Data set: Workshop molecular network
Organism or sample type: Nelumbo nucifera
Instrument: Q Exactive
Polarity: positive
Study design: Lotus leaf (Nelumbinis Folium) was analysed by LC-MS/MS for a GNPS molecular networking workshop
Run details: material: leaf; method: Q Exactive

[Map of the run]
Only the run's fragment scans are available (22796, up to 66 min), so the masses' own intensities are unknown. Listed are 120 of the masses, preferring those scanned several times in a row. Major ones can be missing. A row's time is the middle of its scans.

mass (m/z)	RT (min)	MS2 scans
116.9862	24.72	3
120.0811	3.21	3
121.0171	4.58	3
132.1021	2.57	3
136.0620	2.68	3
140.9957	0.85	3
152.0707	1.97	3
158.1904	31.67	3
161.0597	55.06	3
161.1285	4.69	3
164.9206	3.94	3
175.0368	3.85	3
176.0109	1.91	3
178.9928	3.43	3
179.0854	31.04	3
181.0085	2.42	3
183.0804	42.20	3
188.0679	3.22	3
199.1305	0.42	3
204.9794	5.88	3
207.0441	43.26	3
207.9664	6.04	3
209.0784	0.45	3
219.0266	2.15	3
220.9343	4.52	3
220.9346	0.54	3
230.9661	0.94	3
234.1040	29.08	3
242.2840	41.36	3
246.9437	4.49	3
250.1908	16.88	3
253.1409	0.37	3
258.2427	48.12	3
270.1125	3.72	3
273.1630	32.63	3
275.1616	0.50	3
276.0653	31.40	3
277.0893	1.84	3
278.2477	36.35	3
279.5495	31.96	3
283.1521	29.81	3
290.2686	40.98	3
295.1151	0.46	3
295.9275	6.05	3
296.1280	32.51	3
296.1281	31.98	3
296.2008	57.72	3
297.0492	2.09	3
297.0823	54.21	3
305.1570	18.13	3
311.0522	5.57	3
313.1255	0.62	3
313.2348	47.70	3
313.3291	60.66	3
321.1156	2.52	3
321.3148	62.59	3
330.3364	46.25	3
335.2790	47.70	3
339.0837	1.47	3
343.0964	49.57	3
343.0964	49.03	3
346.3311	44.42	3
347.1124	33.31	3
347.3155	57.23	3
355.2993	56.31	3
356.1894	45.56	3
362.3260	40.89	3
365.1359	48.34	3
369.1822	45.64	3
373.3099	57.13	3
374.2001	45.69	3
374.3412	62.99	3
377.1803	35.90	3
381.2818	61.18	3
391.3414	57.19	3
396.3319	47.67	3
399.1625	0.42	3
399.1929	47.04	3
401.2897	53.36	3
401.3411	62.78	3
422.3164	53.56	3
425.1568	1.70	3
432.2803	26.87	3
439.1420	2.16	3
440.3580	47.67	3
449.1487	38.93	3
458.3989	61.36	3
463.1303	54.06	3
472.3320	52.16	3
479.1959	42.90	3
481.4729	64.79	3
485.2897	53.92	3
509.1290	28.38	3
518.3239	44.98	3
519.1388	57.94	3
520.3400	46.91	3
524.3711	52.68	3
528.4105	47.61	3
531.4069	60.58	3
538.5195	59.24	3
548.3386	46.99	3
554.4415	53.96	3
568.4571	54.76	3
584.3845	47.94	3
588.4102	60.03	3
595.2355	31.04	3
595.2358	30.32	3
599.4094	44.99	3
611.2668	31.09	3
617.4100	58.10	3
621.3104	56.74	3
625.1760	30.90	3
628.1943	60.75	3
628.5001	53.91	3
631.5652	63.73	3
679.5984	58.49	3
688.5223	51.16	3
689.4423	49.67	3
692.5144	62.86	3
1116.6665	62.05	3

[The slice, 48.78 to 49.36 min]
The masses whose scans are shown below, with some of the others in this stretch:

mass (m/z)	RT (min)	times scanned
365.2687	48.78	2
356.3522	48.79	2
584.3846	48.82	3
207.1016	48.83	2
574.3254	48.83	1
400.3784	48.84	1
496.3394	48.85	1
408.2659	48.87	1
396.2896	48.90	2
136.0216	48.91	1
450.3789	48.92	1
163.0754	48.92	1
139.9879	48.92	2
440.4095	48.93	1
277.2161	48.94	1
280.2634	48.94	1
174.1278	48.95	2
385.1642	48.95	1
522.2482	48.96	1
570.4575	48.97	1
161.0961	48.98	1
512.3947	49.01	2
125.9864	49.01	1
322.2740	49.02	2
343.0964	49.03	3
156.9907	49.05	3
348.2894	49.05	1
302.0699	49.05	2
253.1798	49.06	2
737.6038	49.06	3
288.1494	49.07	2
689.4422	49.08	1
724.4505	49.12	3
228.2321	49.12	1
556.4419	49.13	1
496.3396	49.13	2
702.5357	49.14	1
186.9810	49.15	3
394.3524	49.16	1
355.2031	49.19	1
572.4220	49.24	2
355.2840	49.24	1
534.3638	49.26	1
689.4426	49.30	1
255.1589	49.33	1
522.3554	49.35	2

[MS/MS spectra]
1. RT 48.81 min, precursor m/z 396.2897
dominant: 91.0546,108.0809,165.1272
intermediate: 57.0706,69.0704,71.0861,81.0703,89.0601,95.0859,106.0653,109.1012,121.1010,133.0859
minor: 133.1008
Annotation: C26H38NO2+; most likely C26H37NO2 as [M+H]+. No structure assigned.
Annotated peaks: 57.0706 C4H9+; 69.0704 C5H9+; 71.0861 C5H11+; 81.0703 C6H9+; 91.0546 C7H7+; 95.0859 C7H11+; 106.0653 C7H8N+; 108.0809 C7H10N+; 109.1012 C8H13+; 121.1010 C9H13+; 133.1008 C10H13+; 165.1272 C11H17O+

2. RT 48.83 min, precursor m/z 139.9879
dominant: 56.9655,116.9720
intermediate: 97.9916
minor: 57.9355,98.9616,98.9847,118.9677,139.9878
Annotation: Reads as inorganic or metal-containing ion.

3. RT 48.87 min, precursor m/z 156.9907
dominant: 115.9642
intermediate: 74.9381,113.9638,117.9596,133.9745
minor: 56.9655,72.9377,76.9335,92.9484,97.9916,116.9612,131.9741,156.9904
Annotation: Reads as inorganic or metal-containing ion.

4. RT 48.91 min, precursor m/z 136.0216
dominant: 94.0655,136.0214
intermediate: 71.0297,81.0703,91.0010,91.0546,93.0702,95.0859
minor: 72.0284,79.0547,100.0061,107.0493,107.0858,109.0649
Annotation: Tentative composition C7H6NS+. This spectrum alone may not be enough to confirm it. Much of the strong signal is not assigned to this ion.

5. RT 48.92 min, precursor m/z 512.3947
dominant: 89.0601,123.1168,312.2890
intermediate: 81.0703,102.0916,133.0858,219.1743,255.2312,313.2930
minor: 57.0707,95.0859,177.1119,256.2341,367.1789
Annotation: Tentative composition C29H54NO6+.
Annotated peaks: 57.0707 C4H9+; 81.0703 C6H9+; 95.0859 C7H11+; 102.0916 C5H12NO+; 123.1168 C9H15+; 219.1743 C15H23O+; 255.2312 C16H31O2+
Candidates for C29H53NO6 [M+H]+, with the chance of each: CCCCCCCCCCCCCC(=O)OCCN1C(C)(C)CC(OC(=O)CCC(=O)O)CC1(C)C (in silico) 17%; none of these 83%

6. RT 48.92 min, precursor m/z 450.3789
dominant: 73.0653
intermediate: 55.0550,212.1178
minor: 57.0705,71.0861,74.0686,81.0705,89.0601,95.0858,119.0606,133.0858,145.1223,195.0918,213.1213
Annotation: Tentative formulas, best first: C24H52NO6+, score 0.57. If right, neutral C24H48O6, [M+NH4]+. Assuming C24H52NO6+: assigned product ions: 73.0653 C4H9O+, 55.0550 C4H7+. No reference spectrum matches.

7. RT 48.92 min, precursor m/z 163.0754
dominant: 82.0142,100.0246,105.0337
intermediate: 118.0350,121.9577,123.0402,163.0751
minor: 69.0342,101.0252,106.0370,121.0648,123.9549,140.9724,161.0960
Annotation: Ion formula C10H11O2+; adduct and structure open. Much of the strong signal is not assigned to this ion.

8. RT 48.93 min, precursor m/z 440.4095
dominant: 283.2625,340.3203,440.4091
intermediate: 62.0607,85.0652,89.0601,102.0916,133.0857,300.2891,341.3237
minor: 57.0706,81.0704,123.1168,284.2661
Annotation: C27H54NO3+; most likely C27H53NO3 as [M+H]+. No structure assigned.
Annotated peaks: 57.0706 C4H9+; 62.0607 C2H8NO+; 81.0704 C6H9+; 85.0652 C5H9O+; 102.0916 C5H12NO+; 123.1168 C9H15+; 283.2625 C18H35O2+; 300.2891 C18H38NO2+; 340.3203 C21H42NO2+; 440.4091 C27H54NO3+ precursor
Candidates for C27H53NO3 [M+H]+, with the chance of each: CCCCCCCCCCCCCCCC(=O)OCCN1C(C)(C)CC(O)CC1(C)C (in silico) 20%; none of these 80%

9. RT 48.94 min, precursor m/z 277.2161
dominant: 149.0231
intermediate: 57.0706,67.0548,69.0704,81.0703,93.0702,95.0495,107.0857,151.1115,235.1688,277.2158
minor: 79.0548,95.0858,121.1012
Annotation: Ion formula C18H29O2+; adduct and structure open. Much of the strong signal is not assigned to this ion.

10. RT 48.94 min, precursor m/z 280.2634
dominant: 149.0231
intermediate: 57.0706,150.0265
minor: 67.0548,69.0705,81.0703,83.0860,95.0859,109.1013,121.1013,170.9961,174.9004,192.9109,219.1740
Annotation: Tentative composition C18H34NO+. This spectrum alone may not be enough to confirm it. Much of the strong signal is not assigned to this ion.

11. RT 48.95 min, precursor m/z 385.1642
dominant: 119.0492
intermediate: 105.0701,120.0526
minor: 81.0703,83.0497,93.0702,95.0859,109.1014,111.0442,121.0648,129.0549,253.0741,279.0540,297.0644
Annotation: C22H25O6+; most likely C22H24O6 as [M+H]+. No structure assigned.
Annotated peaks: 81.0703 C6H9+; 83.0497 C5H7O+; 93.0702 C7H9+; 95.0859 C7H11+; 105.0701 C8H9+; 109.1014 C8H13+; 111.0442 C6H7O2+; 119.0492 C8H7O+; 121.0648 C8H9O+; 129.0549 C6H9O3+

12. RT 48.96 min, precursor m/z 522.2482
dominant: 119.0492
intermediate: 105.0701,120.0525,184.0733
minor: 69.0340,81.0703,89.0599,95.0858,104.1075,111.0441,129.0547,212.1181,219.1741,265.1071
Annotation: Tentative formulas, best first: C30H36NO7+, score 0.82. If right, neutral C30H35NO7, [M+H]+. Assuming C30H36NO7+: fragment formulas: 265.1071 C14H17O5+, 129.0547 C6H9O3+, 119.0492 C8H7O+, 111.0441 C6H7O2+, 105.0701 C8H9+, 104.1075 C5H14NO+, 81.0703 C6H9+. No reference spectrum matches.

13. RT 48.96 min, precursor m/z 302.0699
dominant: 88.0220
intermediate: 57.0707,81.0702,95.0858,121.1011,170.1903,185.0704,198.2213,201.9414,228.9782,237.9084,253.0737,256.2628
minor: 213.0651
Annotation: Small ions: 121.1011 C9H13+, 95.0858 C7H11+, 81.0702 C6H9+. No confident formula. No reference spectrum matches.

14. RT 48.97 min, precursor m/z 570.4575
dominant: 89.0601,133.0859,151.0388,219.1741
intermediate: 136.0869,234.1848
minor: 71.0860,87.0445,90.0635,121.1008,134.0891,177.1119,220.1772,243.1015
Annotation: Tentative composition C29H64NO9+.
Annotated peaks: 87.0445 C4H7O2+; 89.0601 C4H9O2+; 133.0859 C6H13O3+; 151.0388 C8H7O3+; 177.1119 C8H17O4+; 219.1741 C15H23O+; 234.1848 C15H24NO+

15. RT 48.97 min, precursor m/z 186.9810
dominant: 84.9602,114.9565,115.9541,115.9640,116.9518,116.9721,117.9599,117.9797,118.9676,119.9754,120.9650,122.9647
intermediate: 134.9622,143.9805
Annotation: Reads as inorganic or metal-containing ion.

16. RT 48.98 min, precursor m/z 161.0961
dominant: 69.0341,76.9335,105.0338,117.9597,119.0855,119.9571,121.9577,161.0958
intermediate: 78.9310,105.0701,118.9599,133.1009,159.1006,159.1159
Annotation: Tentative composition C11H13O+. This spectrum alone may not be enough to confirm it.

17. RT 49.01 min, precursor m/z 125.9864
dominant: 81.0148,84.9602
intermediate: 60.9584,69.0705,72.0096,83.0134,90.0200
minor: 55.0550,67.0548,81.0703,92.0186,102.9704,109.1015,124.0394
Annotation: No confident formula. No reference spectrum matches.

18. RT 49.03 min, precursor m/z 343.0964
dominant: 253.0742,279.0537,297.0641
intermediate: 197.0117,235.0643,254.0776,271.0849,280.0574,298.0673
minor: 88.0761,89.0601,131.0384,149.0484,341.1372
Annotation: Small ions: 89.0601 C4H9O2+, 88.0761 C4H10NO+. No confident formula. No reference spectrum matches.

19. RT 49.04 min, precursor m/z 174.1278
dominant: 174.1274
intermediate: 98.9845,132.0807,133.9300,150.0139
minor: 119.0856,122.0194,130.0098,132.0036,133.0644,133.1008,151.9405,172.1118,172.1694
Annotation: Tentative composition C12H16N+. This spectrum alone may not be enough to confirm it.

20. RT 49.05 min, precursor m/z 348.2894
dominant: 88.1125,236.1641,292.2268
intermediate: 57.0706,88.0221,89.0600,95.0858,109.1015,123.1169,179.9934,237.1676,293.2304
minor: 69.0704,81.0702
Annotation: Ion formula C22H38NO2+; adduct and structure open.
Annotated peaks: 57.0706 C4H9+; 69.0704 C5H9+; 81.0702 C6H9+; 88.1125 C5H14N+; 95.0858 C7H11+; 109.1015 C8H13+; 123.1169 C9H15+; 236.1641 C14H22NO2+; 292.2268 C18H30NO2+

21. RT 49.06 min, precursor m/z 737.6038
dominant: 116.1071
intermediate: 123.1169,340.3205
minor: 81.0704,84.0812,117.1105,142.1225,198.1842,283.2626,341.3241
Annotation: Tentative formulas, best first: C43H81N2O7+, score 0.66. Assuming C43H81N2O7+: assigned ions: 340.3205 C21H42NO2+, 142.1225 C8H16NO+, 123.1169 C9H15+, 116.1071 C6H14NO+, 84.0812 C5H10N+, 81.0704 C6H9+. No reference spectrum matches.

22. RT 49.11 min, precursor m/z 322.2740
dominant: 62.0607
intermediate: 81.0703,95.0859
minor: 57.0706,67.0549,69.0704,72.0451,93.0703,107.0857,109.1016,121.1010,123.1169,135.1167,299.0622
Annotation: Tentatively the lipid NAE 18:3 (C20H35NO2, [M+H]+).
Annotated peaks: 57.0706 C4H9+; 62.0607 C2H8NO+; 67.0549 C5H7+; 69.0704 C5H9+; 72.0451 C3H6NO+; 81.0703 C6H9+; 93.0703 C7H9+; 95.0859 C7H11+; 107.0857 C8H11+; 109.1016 C8H13+; 121.1010 C9H13+; 123.1169 C9H15+

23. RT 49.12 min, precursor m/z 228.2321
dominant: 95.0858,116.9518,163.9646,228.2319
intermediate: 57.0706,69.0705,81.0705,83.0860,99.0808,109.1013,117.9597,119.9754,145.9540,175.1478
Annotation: Tentative composition C14H30NO+. This spectrum alone may not be enough to confirm it.

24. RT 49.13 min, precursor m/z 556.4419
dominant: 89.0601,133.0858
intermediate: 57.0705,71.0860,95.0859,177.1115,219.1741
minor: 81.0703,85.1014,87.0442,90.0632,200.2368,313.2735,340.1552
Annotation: Tentatively Octaethylene glycol monododecyl ether, CCCCCCCCCCCCOCCOCCOCCOCCOCCOCCOCCOCCO or a related isomer (C28H58O9, [M+NH4]+).
Annotated peaks: 57.0705 C4H9+; 71.0860 C5H11+; 81.0703 C6H9+; 85.1014 C6H13+; 87.0442 C4H7O2+; 89.0601 C4H9O2+; 95.0859 C7H11+; 133.0858 C6H13O3+; 177.1115 C8H17O4+; 200.2368 C13H30N+; 219.1741 C15H23O+

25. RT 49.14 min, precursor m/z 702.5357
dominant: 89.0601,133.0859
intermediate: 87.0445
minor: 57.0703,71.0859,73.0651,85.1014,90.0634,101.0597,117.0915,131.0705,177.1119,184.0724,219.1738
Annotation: Tentative composition C35H76NO12+.
Annotated peaks: 73.0651 C4H9O+; 87.0445 C4H7O2+; 89.0601 C4H9O2+; 133.0859 C6H13O3+; 177.1119 C8H17O4+; 219.1738 C15H23O+
Candidates for C35H72O12 [M+NH4]+, with the chance of each: CCCCCCCCCCCCCOCCOCCOCCOCCOCCOCCOCCOCCOCCOCCOCCO 41%; none of these 59%

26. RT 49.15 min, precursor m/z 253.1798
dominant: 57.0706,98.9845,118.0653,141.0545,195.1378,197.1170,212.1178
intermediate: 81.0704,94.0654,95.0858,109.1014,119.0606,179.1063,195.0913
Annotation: C15H25O3+; most likely C15H24O3 as [M+H]+. No structure assigned.
Annotated peaks: 57.0706 C4H9+; 81.0704 C6H9+; 95.0858 C7H11+; 109.1014 C8H13+; 141.0545 C7H9O3+; 179.1063 C11H15O2+; 195.1378 C12H19O2+; 197.1170 C11H17O3+

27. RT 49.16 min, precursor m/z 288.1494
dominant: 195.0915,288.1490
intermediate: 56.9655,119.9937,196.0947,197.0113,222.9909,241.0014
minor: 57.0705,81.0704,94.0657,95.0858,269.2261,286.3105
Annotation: Tentatively Triphenylguanidine, c1ccc(N=C(Nc2ccccc2)Nc2ccccc2)cc1 or a related isomer (C19H17N3, [M+H]+).

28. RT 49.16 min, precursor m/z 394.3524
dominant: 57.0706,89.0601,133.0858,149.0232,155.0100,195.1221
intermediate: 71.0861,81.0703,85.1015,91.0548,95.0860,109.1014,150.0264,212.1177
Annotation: Small ions: 133.0858 C6H13O3+, 109.1014 C8H13+, 95.0860 C7H11+, 91.0548 C7H7+, 89.0601 C4H9O2+, 85.1015 C6H13+, 81.0703 C6H9+. No confident formula. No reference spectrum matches.

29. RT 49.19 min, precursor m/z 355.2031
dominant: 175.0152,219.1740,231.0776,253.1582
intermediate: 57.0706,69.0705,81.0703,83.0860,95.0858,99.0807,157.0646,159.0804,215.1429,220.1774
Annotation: Small ions: 157.0646 C11H9O+, 99.0807 C6H11O+, 95.0858 C7H11+, 83.0860 C6H11+, 81.0703 C6H9+, 69.0705 C5H9+. No confident formula. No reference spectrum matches.

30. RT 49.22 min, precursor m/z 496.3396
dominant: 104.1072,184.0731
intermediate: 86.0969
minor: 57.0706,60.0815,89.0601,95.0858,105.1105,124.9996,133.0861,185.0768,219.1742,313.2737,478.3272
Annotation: lysophosphatidylcholine; LPC 16:0; C24H50NO7P; [M+H]+.
Annotated peaks: 86.0969 C5H12N+; 104.1072 C5H14NO+; 184.0731 C5H15NO4P+; 219.1742 C15H23O+; 313.2737 C19H37O3+

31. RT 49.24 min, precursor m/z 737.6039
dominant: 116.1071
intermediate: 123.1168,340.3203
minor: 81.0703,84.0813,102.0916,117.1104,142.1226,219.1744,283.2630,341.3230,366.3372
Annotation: Tentative formulas, best first: C43H81N2O7+, score 0.78. Assuming C43H81N2O7+: fragments: 340.3203 C21H42NO2+, 142.1226 C8H16NO+, 123.1168 C9H15+, 116.1071 C6H14NO+, 84.0813 C5H10N+, 81.0703 C6H9+. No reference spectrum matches.

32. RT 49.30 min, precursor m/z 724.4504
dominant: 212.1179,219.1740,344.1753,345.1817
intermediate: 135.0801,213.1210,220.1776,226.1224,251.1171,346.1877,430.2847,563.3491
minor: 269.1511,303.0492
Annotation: Small ions: 135.0801 C9H11O+. No confident formula. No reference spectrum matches.

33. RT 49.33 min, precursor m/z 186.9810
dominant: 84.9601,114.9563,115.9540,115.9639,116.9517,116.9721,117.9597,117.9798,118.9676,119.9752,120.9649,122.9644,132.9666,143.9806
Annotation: Reads as inorganic or metal-containing ion.

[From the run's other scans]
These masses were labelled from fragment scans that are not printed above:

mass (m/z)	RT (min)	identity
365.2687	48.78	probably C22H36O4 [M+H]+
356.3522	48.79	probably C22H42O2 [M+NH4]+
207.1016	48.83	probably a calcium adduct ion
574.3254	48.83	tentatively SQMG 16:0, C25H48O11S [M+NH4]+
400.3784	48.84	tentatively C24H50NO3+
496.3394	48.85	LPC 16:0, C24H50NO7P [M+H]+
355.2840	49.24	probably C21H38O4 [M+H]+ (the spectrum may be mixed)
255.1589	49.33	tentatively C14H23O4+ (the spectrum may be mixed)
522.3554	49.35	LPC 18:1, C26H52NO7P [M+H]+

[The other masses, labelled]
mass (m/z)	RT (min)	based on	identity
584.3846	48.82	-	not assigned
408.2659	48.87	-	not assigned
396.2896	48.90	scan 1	probably C26H37NO2 [M+H]+
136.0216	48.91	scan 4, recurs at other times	tentatively C7H6NS+ (the spectrum may be mixed) (perhaps background, or a peak's tail)
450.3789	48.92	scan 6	not assigned
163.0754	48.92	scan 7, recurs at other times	probably C10H11O2+ (the spectrum may be mixed) (perhaps background, or a peak's tail)
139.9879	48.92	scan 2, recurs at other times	probably an inorganic or metal-containing ion (perhaps background, or a peak's tail)
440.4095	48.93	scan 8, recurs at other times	probably C27H53NO3 [M+H]+ (perhaps background, or a peak's tail)
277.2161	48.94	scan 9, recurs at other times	probably C18H29O2+ (the spectrum may be mixed) (perhaps background, or a peak's tail)
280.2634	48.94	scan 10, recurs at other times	tentatively C18H34NO+ (the spectrum may be mixed) (perhaps background, or a peak's tail)
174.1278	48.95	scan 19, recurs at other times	tentatively C12H16N+ (perhaps background, or a peak's tail)
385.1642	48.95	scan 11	probably C22H24O6 [M+H]+
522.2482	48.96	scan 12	not assigned
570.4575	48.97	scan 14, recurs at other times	tentatively C29H64NO9+ (perhaps background, or a peak's tail)
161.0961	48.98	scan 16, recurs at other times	tentatively C11H13O+ (perhaps background, or a peak's tail)
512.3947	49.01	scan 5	tentatively C29H54NO6+
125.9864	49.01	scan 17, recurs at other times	not assigned (perhaps background, or a peak's tail)
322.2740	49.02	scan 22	tentatively NAE 18:3, C20H35NO2 [M+H]+
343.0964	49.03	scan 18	not assigned
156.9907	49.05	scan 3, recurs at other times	probably an inorganic or metal-containing ion (perhaps background, or a peak's tail)
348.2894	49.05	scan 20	C22H38NO2+
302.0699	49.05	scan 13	not assigned
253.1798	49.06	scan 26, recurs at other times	probably C15H24O3 [M+H]+ (perhaps background, or a peak's tail)
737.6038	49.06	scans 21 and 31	not assigned
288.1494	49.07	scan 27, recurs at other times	tentatively Triphenylguanidine or an isomer, C19H17N3 [M+H]+, usually a lab contaminant (perhaps background, or a peak's tail)
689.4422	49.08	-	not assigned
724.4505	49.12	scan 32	not assigned
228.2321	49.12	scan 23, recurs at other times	tentatively C14H30NO+ (perhaps background, or a peak's tail)
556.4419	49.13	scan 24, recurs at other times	tentatively Octaethylene glycol monododecyl ether or an isomer, C28H58O9 [M+NH4]+, usually a lab contaminant (perhaps background, or a peak's tail)
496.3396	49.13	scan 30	LPC 16:0, C24H50NO7P [M+H]+
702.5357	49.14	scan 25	tentatively C35H76NO12+
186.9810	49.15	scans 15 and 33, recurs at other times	probably an inorganic or metal-containing ion (perhaps background, or a peak's tail)
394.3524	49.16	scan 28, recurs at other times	not assigned (perhaps background, or a peak's tail)
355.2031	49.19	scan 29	not assigned
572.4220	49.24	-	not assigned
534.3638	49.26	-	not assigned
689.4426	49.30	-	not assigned